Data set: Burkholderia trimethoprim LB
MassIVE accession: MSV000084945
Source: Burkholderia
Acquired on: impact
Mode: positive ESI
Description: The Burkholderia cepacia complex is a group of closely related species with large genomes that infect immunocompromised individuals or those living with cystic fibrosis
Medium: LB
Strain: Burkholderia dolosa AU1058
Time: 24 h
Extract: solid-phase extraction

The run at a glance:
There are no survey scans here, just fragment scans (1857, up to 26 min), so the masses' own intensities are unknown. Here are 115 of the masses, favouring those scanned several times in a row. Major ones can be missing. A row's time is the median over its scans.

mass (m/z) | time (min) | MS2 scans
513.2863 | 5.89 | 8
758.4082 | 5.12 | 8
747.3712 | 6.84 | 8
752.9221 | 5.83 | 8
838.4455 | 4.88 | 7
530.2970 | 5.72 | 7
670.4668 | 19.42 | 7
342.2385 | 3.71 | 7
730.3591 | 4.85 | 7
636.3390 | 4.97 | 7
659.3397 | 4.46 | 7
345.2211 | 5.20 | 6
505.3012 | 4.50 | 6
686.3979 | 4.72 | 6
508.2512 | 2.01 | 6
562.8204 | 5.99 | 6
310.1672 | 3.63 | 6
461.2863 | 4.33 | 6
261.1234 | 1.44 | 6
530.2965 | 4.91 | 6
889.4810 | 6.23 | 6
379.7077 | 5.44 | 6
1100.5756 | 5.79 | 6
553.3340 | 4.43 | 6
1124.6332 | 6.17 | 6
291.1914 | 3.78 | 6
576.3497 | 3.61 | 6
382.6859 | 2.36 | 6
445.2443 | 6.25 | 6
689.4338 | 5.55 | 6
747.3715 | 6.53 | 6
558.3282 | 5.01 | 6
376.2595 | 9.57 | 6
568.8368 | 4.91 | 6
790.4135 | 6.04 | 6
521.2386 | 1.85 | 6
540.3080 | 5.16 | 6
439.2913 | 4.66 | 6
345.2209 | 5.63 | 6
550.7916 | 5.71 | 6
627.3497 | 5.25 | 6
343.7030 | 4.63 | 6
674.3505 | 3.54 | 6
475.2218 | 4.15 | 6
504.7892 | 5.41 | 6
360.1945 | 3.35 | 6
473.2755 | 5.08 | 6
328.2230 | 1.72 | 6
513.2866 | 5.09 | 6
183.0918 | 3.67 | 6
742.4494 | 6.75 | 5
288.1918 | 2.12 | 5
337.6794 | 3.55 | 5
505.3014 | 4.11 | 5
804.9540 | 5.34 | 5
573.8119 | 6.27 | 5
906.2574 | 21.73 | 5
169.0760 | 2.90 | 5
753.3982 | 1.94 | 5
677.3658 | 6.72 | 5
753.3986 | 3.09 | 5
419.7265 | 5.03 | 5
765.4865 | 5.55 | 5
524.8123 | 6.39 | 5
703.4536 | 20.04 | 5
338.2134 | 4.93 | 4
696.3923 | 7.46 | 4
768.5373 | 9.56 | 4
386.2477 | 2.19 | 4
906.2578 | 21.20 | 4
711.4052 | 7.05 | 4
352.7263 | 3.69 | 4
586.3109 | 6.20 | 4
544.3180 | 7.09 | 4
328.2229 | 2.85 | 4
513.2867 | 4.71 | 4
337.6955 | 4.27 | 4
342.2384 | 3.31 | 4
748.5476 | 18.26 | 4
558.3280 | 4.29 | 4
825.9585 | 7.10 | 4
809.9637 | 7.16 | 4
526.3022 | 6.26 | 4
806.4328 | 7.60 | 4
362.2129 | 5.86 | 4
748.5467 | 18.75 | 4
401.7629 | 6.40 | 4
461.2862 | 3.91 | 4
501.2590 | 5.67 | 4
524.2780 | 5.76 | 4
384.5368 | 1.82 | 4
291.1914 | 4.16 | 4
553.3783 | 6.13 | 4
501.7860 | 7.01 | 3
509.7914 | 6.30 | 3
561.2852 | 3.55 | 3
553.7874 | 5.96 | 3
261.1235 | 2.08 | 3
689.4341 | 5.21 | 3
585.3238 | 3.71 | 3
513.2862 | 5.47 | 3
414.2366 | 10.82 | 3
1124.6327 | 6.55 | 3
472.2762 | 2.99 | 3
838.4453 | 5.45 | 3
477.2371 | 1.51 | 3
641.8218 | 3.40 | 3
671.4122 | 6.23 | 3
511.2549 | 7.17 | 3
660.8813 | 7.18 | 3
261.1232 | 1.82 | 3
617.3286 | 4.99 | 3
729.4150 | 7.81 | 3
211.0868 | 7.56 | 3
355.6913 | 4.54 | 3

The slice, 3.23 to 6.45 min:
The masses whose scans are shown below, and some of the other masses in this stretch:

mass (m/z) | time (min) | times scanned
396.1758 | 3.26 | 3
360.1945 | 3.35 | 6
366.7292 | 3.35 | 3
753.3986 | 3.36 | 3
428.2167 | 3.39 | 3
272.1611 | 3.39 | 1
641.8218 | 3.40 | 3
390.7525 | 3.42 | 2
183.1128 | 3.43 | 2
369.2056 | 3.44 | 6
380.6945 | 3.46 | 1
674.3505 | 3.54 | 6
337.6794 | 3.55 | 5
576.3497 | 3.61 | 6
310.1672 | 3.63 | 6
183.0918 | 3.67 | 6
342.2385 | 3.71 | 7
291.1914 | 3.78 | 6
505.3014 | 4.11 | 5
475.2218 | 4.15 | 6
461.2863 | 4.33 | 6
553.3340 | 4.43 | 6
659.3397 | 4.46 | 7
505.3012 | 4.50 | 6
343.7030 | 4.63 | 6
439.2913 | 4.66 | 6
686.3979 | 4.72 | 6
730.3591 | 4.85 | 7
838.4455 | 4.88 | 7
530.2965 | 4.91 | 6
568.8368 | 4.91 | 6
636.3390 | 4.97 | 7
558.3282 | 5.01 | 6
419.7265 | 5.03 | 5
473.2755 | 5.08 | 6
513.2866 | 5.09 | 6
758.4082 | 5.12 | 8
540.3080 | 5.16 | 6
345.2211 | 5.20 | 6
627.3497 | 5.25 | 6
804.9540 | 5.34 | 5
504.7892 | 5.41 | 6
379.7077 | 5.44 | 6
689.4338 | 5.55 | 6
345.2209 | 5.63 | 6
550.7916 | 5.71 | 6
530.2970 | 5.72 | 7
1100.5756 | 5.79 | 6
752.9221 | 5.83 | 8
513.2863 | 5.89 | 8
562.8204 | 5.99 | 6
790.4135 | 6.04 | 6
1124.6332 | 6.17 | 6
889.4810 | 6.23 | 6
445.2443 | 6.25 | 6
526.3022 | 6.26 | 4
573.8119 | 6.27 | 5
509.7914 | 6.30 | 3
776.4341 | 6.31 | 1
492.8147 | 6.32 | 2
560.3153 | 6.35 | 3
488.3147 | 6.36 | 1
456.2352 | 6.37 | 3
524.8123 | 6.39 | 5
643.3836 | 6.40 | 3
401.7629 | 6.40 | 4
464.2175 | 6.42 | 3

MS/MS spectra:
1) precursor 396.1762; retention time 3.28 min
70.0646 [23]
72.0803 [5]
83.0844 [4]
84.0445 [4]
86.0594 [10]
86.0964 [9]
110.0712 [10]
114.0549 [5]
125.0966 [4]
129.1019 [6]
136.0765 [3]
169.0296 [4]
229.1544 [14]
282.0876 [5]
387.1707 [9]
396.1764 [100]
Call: Best ion formula, uncertain: C18H26N3O7+. This spectrum alone may not be enough to confirm it. Estimated probability 0.66.
Peak formulas, by exact mass: m/z 70.0646 C4H8N+; m/z 72.0803 C4H10N+; m/z 84.0445 C4H6NO+; m/z 86.0594 C4H8NO+; m/z 86.0964 C5H12N+; m/z 110.0712 C5H8N3+; m/z 114.0549 C5H8NO2+; m/z 125.0966 C8H13O+; m/z 129.1019 C6H13N2O+; m/z 136.0765 C8H10NO+; m/z 229.1544 C11H21N2O3+; m/z 282.0876 C15H12N3O3+; m/z 396.1764 C18H26N3O7+ precursor
Chance of each structure for C18H25N3O7 [M+H]+: Val-Asp-Tyr, CC(C)C(N)C(=O)NC(CC(=O)O)C(=O)NC(Cc1ccc(O)cc1)C(=O)O: 0.31; other: 0.69

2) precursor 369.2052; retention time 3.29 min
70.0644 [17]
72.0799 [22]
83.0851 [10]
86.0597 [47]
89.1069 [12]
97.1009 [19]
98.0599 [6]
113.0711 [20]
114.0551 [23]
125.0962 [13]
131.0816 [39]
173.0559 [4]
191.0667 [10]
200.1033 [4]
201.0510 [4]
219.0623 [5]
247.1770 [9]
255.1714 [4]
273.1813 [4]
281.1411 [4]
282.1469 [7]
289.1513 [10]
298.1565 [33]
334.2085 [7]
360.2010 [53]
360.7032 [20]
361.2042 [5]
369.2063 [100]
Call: Small ions: 131.0816 C5H11N2O2+, 125.0962 C8H13O+, 114.0551 C5H8NO2+, 113.0711 C5H9N2O+, 98.0599 C5H8NO+, 97.1009 C7H13+, 89.1069 C4H13N2+, 86.0597 C4H8NO+, 83.0851 C6H11+. No confident formula. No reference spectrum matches.

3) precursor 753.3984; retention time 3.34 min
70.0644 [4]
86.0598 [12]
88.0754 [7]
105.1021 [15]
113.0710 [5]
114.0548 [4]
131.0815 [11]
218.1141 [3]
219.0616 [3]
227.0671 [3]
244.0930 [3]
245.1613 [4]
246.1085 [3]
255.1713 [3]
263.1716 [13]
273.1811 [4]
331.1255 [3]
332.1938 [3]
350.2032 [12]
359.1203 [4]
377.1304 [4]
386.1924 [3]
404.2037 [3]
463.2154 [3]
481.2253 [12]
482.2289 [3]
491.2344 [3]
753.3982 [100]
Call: Small ions: 131.0815 C5H11N2O2+, 114.0548 C5H8NO2+, 113.0710 C5H9N2O+, 105.1021 C4H13N2O+, 88.0754 C4H10NO+, 86.0598 C4H8NO+. No confident formula. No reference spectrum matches.

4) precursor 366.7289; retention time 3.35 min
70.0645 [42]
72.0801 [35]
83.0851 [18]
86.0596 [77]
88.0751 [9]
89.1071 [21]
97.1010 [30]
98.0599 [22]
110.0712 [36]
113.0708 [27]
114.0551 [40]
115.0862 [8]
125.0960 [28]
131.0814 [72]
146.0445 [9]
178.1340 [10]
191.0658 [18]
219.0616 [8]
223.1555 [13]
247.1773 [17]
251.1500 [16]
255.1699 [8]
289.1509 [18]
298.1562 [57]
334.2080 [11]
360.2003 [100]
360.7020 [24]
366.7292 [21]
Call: Small ions: 146.0445 C5H8NO4+, 131.0814 C5H11N2O2+, 125.0960 C8H13O+, 115.0862 C5H11N2O+, 114.0551 C5H8NO2+, 113.0708 C5H9N2O+, 110.0712 C5H8N3+, 98.0599 C5H8NO+, 97.1010 C7H13+, 89.1071 C4H13N2+, 86.0596 C4H8NO+, 83.0851 C6H11+. No confident formula. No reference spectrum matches.

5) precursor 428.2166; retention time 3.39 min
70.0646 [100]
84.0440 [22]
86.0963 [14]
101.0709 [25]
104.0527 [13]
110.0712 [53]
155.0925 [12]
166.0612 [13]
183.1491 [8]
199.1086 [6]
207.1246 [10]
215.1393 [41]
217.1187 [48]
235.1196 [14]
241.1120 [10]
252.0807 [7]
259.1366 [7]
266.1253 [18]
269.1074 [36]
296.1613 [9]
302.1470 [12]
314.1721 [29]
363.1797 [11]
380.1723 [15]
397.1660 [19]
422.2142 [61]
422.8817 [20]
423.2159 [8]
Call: Best ion formula, uncertain: C23H30N3O5+. May be an in-source fragment. Estimated probability 0.51.
Peak formulas, by exact mass: m/z 70.0646 C4H8N+; m/z 84.0440 C4H6NO+; m/z 86.0963 C5H12N+; m/z 101.0709 C4H9N2O+; m/z 110.0712 C5H8N3+; m/z 166.0612 C7H8N3O2+; m/z 199.1086 C9H15N2O3+; m/z 207.1246 C12H17NO2+•; m/z 215.1393 C10H19N2O3+; m/z 217.1187 C9H17N2O4+; m/z 235.1196 C13H17NO3+•; m/z 266.1253 C13H18N2O4+•; m/z 296.1613 C14H22N3O4+; m/z 363.1797 C18H25N3O5+•; m/z 380.1723 C22H24N2O4+•

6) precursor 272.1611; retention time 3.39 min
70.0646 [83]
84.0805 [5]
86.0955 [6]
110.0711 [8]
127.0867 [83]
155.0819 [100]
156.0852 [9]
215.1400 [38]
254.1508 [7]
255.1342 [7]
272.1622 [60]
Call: Small ions: 155.0819 C7H11N2O2+, 127.0867 C6H11N2O+, 110.0711 C5H8N3+. No confident formula. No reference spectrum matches.

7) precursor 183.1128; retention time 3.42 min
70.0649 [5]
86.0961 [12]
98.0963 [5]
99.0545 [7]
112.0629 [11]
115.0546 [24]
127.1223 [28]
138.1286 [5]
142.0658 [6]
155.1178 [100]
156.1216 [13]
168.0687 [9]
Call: Ion C9H15N2O2+, likely [M+H]+ of C9H14N2O2; structure open. Estimated probability 0.79.
Peak formulas, by exact mass: m/z 70.0649 C4H8N+; m/z 86.0961 C5H12N+ (loss of C4H3NO2); m/z 98.0963 C6H12N+ (loss of C3H3NO2); m/z 99.0545 C4H7N2O+ (loss of C5H8O); m/z 127.1223 C7H15N2+ (loss of C2O2); m/z 155.1178 C8H15N2O+ (loss of CO)
Chance of each structure for C9H14N2O2 [M+H]+: Cyclo(dehydroala-Leu), C=C1NC(=O)C(CC(C)C)NC1=O: 0.25; Brevibactin B, CC=C1NC(=O)C(C(C)C)NC1=O: 0.04; other: 0.71

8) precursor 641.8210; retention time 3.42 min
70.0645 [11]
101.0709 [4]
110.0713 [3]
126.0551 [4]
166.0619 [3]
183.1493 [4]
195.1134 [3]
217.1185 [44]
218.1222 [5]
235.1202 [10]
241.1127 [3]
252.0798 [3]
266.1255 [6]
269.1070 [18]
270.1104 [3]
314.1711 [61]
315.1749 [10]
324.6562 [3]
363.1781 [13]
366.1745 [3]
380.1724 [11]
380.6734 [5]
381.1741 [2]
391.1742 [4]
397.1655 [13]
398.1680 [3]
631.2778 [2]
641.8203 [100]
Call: Small ions: 126.0551 C6H8NO2+, 110.0713 C5H8N3+, 101.0709 C4H9N2O+. No confident formula. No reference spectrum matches.

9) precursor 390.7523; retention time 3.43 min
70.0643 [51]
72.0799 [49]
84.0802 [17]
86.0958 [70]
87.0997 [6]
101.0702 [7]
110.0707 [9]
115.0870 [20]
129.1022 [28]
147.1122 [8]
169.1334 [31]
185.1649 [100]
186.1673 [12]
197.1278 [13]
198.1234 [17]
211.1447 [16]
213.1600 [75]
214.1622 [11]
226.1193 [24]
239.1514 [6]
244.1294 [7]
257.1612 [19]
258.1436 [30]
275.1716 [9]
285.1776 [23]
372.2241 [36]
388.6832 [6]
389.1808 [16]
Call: Small ions: 169.1334 C9H17N2O+, 129.1022 C6H13N2O+, 115.0870 C5H11N2O+. No confident formula. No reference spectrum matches.

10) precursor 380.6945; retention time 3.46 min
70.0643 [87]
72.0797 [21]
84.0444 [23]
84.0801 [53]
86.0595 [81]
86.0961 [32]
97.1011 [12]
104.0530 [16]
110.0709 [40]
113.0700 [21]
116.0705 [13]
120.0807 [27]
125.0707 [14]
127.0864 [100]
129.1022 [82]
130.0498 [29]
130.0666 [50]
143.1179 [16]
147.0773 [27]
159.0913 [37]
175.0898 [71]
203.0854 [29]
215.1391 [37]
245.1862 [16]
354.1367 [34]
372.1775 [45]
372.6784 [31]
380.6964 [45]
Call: Small ions: 159.0913 C10H11N2+, 143.1179 C7H15N2O+, 130.0498 C5H8NO3+, 129.1022 C6H13N2O+, 127.0864 C6H11N2O+, 125.0707 C6H9N2O+, 116.0705 C5H10NO2+, 110.0709 C5H8N3+, 97.1011 C7H13+, 86.0961 C5H12N+, 84.0444 C4H6NO+. No confident formula. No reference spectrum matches.

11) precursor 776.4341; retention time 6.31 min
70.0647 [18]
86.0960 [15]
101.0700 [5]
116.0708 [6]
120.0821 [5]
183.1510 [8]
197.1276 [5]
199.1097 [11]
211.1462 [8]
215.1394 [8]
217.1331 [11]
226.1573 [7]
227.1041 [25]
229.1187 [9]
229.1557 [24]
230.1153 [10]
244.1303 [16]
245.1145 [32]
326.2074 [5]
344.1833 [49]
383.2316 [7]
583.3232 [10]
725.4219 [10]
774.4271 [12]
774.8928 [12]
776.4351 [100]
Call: Small ions: 116.0708 C5H10NO2+, 86.0960 C5H12N+, 70.0647 C4H8N+. No confident formula. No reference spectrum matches.

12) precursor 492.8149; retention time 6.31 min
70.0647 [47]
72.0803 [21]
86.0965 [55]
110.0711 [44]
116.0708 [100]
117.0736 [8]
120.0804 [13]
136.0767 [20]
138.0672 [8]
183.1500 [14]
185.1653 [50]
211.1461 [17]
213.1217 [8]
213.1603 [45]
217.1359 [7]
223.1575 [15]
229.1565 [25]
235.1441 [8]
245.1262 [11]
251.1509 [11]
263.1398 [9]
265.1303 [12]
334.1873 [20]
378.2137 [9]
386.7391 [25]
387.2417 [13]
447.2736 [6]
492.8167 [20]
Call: Small ions: 116.0708 C5H10NO2+, 110.0711 C5H8N3+, 86.0965 C5H12N+, 72.0803 C4H10N+, 70.0647 C4H8N+. No confident formula. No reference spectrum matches.

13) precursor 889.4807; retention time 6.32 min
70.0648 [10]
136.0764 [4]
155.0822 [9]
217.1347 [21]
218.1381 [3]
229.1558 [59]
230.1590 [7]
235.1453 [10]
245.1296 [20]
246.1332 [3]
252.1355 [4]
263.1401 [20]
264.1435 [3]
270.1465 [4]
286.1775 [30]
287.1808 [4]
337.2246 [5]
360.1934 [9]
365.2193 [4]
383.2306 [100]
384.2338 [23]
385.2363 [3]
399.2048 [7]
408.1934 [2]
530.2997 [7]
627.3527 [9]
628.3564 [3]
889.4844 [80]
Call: [M+H]+ of C46H64N8O10; a weak lead is CCC(C)C(NC(=O)C1CCCN1C(=O)CNC(=O)C1CCCN1C(=O)C(Cc1ccccc1)NC(=O)C1CCCN1C(=O)C(Cc1ccc(O)cc1)NC(=O)C(N)C(C)C)C(=O)O or something close to it.

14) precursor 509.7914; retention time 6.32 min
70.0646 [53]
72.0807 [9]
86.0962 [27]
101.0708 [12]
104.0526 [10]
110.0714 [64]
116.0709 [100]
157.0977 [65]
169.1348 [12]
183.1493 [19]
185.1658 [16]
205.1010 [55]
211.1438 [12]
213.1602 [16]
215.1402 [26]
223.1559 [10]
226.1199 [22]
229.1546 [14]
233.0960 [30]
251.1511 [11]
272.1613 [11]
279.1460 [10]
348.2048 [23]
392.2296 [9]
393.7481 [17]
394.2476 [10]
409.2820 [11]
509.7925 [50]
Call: Small ions: 116.0709 C5H10NO2+, 110.0714 C5H8N3+, 101.0708 C4H9N2O+, 86.0962 C5H12N+, 72.0807 C4H10N+. No confident formula. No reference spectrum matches.

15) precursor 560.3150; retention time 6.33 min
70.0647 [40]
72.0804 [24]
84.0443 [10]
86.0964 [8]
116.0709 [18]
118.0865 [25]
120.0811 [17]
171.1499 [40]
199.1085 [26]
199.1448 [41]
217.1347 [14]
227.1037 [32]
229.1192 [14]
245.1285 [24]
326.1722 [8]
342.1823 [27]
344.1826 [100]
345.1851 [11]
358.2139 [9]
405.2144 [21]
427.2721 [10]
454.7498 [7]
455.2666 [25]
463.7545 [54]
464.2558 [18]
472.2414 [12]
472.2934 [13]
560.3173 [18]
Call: Small ions: 118.0865 C5H12NO2+, 116.0709 C5H10NO2+, 86.0964 C5H12N+, 84.0443 C4H6NO+, 72.0804 C4H10N+, 70.0647 C4H8N+. No confident formula. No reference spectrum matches.

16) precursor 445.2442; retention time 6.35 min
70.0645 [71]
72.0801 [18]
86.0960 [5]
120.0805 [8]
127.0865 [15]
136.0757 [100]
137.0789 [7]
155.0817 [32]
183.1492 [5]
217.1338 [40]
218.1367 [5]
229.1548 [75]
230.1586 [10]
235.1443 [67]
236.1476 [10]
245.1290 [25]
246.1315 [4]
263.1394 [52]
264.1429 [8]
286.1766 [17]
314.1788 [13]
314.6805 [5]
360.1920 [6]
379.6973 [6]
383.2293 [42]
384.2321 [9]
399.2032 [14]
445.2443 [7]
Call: Neutral losses: C2H6O to 399.2032. Small ions: 155.0817 C7H11N2O2+, 136.0757 C8H10NO+, 127.0865 C6H11N2O+, 86.0960 C5H12N+. No confident formula. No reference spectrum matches.

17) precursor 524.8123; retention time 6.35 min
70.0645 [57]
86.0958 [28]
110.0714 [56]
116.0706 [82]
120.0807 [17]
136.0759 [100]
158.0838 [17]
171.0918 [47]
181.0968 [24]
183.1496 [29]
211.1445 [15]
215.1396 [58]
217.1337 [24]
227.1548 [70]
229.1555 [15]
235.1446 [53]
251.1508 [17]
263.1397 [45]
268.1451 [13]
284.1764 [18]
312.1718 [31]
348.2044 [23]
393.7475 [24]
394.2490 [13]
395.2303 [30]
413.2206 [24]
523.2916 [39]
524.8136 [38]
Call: Small ions: 171.0918 C11H11N2+, 136.0759 C8H10NO+, 116.0706 C5H10NO2+, 110.0714 C5H8N3+. No confident formula. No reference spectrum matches.

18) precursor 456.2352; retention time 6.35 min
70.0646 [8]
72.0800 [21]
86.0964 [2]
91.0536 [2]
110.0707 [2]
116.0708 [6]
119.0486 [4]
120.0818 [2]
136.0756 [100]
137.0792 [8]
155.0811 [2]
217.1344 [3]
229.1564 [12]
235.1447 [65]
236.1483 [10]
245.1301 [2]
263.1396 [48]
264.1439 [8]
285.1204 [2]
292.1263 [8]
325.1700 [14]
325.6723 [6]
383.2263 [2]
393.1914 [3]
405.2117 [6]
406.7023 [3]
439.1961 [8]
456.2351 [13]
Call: Small ions: 136.0756 C8H10NO+, 116.0708 C5H10NO2+. No confident formula. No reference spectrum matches.

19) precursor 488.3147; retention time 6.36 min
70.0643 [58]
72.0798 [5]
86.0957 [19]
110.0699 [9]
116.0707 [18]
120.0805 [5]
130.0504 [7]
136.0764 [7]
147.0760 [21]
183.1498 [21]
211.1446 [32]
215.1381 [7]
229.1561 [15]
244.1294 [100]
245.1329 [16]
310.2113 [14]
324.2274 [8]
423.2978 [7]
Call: Small ions: 147.0760 C5H11N2O3+, 116.0707 C5H10NO2+. No confident formula. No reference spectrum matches.

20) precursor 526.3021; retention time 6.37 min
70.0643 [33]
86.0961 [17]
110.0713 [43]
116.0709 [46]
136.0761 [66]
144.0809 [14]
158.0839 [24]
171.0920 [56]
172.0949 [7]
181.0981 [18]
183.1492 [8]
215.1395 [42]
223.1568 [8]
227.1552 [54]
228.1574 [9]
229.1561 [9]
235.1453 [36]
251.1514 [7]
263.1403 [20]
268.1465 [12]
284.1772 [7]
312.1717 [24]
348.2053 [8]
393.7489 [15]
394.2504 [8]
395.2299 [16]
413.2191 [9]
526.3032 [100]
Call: Small ions: 171.0920 C11H11N2+, 144.0809 C10H10N+, 136.0761 C8H10NO+, 116.0709 C5H10NO2+, 110.0713 C5H8N3+, 86.0961 C5H12N+. No confident formula. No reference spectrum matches.

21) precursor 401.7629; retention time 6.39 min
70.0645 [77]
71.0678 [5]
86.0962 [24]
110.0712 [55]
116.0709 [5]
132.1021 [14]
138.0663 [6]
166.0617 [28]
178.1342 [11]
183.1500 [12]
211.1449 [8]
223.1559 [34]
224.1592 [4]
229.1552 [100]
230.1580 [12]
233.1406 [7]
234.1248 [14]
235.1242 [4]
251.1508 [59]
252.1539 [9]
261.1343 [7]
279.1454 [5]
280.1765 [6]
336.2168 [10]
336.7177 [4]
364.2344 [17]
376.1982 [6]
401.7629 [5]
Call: Small ions: 138.0663 C6H8N3O+, 132.1021 C6H14NO2+, 116.0709 C5H10NO2+, 110.0712 C5H8N3+, 86.0962 C5H12N+. No confident formula. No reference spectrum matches.

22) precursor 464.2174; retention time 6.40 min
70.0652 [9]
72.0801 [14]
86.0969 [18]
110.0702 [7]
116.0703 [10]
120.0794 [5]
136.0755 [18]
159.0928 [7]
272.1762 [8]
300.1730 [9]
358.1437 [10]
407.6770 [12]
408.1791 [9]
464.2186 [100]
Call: Best ion formula, uncertain: C18H34N5O7S+. This spectrum alone may not be enough to confirm it. Estimated probability 0.62.
Peak formulas, by exact mass: m/z 70.0652 C4H8N+; m/z 72.0801 C4H10N+; m/z 86.0969 C5H12N+; m/z 116.0703 C5H10NO2+; m/z 136.0755 C8H10NO+; m/z 272.1762 C16H22N3O+; m/z 300.1730 C14H26N3O2S+; m/z 358.1437 C15H24N3O5S+; m/z 408.1791 C16H30N3O7S+ (loss of C2H4N2); m/z 464.2186 C18H34N5O7S+ precursor

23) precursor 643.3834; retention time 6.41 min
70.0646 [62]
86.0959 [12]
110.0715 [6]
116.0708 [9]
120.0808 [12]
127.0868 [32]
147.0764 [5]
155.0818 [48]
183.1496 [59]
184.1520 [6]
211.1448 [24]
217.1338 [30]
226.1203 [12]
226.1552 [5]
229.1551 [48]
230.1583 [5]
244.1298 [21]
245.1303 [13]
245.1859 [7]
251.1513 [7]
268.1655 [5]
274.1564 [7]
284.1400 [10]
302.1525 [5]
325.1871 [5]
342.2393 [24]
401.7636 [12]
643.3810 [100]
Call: Ion C33H51N6O7+, likely [M+H]+ of C33H50N6O7; structure open. Estimated probability 0.97.
Peak formulas, by exact mass: m/z 70.0646 C4H8N+; m/z 86.0959 C5H12N+; m/z 110.0715 C5H8N3+; m/z 116.0708 C5H10NO2+; m/z 127.0868 C6H11N2O+; m/z 147.0764 C5H11N2O3+; m/z 155.0818 C7H11N2O2+; m/z 211.1448 C11H19N2O2+; m/z 217.1338 C13H17N2O+; m/z 226.1203 C12H18O4+•; m/z 226.1552 C11H20N3O2+; m/z 229.1551 C11H21N2O3+; m/z 244.1298 C10H18N3O4+; m/z 245.1859 C12H25N2O3+; m/z 251.1513 C14H21NO3+•; m/z 268.1655 C13H22N3O3+; m/z 274.1564 C17H22O3+•; m/z 284.1400 C16H18N3O2+; m/z 325.1871 C15H25N4O4+; m/z 342.2393 C17H32N3O4+; m/z 643.3810 C33H51N6O7+ precursor
Chance of each structure for C33H50N6O7 [M+H]+: CCC(C)C(NC(=O)C(NC(=O)C1CCCN1C(=O)C(Cc1ccccc1)NC(=O)C1CCCN1C(=O)CN)C(C)CC)C(=O)O: 0.20; CCC(C)C(NC(=O)C1CCCN1C(=O)C(Cc1ccccc1)NC(=O)C1CCCN1C(=O)CN)C(=O)NC(CC(C)C)C(=O)O: 0.08; other: 0.72

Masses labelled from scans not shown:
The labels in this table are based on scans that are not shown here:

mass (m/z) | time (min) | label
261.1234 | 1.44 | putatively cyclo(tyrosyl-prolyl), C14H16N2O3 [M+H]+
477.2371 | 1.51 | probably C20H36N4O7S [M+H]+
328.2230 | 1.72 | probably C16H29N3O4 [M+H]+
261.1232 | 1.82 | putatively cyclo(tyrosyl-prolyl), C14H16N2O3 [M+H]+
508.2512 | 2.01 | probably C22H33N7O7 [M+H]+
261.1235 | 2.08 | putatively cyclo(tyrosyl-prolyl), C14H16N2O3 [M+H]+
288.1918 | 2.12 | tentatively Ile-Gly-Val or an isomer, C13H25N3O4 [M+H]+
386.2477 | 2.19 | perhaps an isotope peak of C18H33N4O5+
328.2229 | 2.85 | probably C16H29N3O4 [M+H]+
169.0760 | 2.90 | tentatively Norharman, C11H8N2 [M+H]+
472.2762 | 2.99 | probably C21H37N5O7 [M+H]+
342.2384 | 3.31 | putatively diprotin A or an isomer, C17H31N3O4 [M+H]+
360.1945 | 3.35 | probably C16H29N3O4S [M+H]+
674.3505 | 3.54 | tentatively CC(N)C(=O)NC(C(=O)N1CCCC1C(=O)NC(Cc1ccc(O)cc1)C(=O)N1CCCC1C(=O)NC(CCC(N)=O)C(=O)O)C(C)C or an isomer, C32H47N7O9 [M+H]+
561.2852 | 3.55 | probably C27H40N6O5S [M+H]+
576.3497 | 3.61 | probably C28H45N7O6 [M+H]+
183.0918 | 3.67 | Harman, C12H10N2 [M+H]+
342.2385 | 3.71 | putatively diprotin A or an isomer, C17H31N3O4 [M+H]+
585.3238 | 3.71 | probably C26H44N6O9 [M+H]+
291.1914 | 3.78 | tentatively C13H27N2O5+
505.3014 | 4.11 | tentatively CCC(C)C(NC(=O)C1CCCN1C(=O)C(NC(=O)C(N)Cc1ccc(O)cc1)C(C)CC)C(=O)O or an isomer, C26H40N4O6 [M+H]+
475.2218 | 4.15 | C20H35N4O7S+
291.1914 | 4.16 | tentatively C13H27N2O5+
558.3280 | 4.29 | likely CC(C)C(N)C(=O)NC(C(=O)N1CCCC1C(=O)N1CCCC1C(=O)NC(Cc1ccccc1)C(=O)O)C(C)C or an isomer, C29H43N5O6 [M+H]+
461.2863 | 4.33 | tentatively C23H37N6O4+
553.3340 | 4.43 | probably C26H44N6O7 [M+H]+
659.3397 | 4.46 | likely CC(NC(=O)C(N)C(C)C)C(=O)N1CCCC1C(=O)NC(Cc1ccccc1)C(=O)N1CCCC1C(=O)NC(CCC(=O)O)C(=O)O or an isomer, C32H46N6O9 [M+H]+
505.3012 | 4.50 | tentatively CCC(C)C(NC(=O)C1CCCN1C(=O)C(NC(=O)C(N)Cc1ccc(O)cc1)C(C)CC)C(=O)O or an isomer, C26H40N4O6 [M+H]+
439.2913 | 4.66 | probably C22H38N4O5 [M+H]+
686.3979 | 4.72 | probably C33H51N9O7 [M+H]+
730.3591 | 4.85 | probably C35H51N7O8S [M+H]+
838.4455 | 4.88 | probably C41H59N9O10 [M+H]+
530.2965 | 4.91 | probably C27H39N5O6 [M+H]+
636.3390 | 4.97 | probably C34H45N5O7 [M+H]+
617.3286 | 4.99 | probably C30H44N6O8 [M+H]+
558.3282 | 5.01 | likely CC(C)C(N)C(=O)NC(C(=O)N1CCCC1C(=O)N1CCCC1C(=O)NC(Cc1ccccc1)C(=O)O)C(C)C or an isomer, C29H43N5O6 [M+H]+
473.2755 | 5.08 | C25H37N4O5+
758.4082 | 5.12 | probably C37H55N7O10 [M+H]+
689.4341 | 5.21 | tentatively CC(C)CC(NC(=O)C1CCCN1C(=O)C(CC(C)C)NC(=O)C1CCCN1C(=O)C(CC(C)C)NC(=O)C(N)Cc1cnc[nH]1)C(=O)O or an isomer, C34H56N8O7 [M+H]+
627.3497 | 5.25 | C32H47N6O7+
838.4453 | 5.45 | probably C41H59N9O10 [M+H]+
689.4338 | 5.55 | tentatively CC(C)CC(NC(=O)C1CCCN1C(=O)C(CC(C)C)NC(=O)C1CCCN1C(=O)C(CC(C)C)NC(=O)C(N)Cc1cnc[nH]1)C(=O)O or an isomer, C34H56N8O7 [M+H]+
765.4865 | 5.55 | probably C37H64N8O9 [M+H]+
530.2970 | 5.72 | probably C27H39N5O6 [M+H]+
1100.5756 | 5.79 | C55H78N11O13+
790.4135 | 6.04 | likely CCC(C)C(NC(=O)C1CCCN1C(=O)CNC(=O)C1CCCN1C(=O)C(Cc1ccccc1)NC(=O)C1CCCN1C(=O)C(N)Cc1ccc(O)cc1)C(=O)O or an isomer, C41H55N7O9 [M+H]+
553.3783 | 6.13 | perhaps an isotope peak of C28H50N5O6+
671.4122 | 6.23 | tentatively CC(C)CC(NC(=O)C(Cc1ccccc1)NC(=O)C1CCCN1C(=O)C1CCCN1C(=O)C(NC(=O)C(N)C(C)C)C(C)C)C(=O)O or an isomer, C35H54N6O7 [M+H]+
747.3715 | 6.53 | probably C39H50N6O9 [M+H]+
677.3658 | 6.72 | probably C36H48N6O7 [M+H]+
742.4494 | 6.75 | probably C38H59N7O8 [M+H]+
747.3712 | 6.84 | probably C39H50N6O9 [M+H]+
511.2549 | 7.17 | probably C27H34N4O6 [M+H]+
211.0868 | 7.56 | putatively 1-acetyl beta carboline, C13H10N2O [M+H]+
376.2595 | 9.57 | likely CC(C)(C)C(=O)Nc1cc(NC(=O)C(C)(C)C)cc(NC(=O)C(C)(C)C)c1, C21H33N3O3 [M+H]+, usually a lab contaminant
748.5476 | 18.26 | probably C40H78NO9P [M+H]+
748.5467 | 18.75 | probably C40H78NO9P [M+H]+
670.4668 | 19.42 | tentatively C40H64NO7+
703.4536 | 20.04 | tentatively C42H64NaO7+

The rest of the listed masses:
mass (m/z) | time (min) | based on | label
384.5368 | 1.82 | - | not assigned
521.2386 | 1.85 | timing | probably [2M+H]+ of the molecule that gives 261.1232 (putatively cyclo(tyrosyl-prolyl))
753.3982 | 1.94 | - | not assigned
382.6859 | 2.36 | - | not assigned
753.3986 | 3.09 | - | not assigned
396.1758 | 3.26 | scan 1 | tentatively C18H26N3O7+
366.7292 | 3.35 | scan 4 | not assigned
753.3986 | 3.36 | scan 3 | not assigned
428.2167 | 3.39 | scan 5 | tentatively C23H30N3O5+
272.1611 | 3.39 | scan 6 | not assigned
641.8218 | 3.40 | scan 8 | not assigned
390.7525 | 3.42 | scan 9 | not assigned
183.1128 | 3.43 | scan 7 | probably C9H14N2O2 [M+H]+
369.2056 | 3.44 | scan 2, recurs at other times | not assigned (perhaps background, or a peak's tail)
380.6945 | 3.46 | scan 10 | not assigned
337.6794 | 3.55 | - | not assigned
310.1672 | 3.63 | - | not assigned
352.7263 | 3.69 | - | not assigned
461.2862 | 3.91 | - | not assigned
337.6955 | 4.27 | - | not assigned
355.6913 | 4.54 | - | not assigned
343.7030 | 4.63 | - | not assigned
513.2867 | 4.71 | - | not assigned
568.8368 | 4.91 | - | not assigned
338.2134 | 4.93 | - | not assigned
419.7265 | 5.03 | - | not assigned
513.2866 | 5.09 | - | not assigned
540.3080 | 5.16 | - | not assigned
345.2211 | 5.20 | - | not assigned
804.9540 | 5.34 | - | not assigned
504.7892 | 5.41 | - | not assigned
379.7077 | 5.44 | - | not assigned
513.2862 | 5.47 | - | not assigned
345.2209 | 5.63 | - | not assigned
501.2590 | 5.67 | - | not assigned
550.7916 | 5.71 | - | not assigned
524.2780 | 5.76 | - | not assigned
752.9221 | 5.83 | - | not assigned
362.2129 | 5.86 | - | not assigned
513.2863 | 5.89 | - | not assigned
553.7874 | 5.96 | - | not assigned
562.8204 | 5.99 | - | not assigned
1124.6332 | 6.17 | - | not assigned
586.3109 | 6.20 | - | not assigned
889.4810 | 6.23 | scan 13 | tentatively CCC(C)C(NC(=O)C1CCCN1C(=O)CNC(=O)C1CCCN1C(=O)C(Cc1ccccc1)NC(=O)C1CCCN1C(=O)C(Cc1ccc(O)cc1)NC(=O)C(N)C(C)C)C(=O)O or an isomer, C46H64N8O10 [M+H]+
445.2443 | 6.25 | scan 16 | not assigned
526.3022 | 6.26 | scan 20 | not assigned
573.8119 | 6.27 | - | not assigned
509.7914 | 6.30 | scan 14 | not assigned
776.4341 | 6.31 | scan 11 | not assigned
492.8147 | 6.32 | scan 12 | not assigned
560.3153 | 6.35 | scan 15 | not assigned
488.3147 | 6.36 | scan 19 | not assigned
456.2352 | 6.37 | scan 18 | not assigned
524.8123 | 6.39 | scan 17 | not assigned
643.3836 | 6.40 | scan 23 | probably C33H50N6O7 [M+H]+
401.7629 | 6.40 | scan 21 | not assigned
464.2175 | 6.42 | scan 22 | tentatively C18H34N5O7S+
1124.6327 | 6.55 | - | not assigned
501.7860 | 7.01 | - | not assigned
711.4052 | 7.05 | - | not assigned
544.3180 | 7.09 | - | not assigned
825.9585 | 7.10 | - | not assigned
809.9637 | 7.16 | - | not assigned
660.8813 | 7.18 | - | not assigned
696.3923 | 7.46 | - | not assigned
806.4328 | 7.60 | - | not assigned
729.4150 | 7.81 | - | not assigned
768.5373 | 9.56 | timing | probably [2M+NH4]+ of the molecule that gives 376.2595 (C21H33N3O3), usually a lab contaminant
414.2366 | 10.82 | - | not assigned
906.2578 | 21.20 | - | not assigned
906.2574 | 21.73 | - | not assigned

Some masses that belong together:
- At 1.82 min, 2 masses probably come from one molecule, putatively cyclo(tyrosyl-prolyl) (C14H16N2O3): 261.1232 [M+H]+ and 521.2386 [2M+H]+.
- At 9.57 min, 2 masses probably come from one molecule, likely CC(C)(C)C(=O)Nc1cc(NC(=O)C(C)(C)C)cc(NC(=O)C(C)(C)C)c1 (C21H33N3O3), usually a lab contaminant: 376.2595 [M+H]+ and 768.5373 [2M+NH4]+.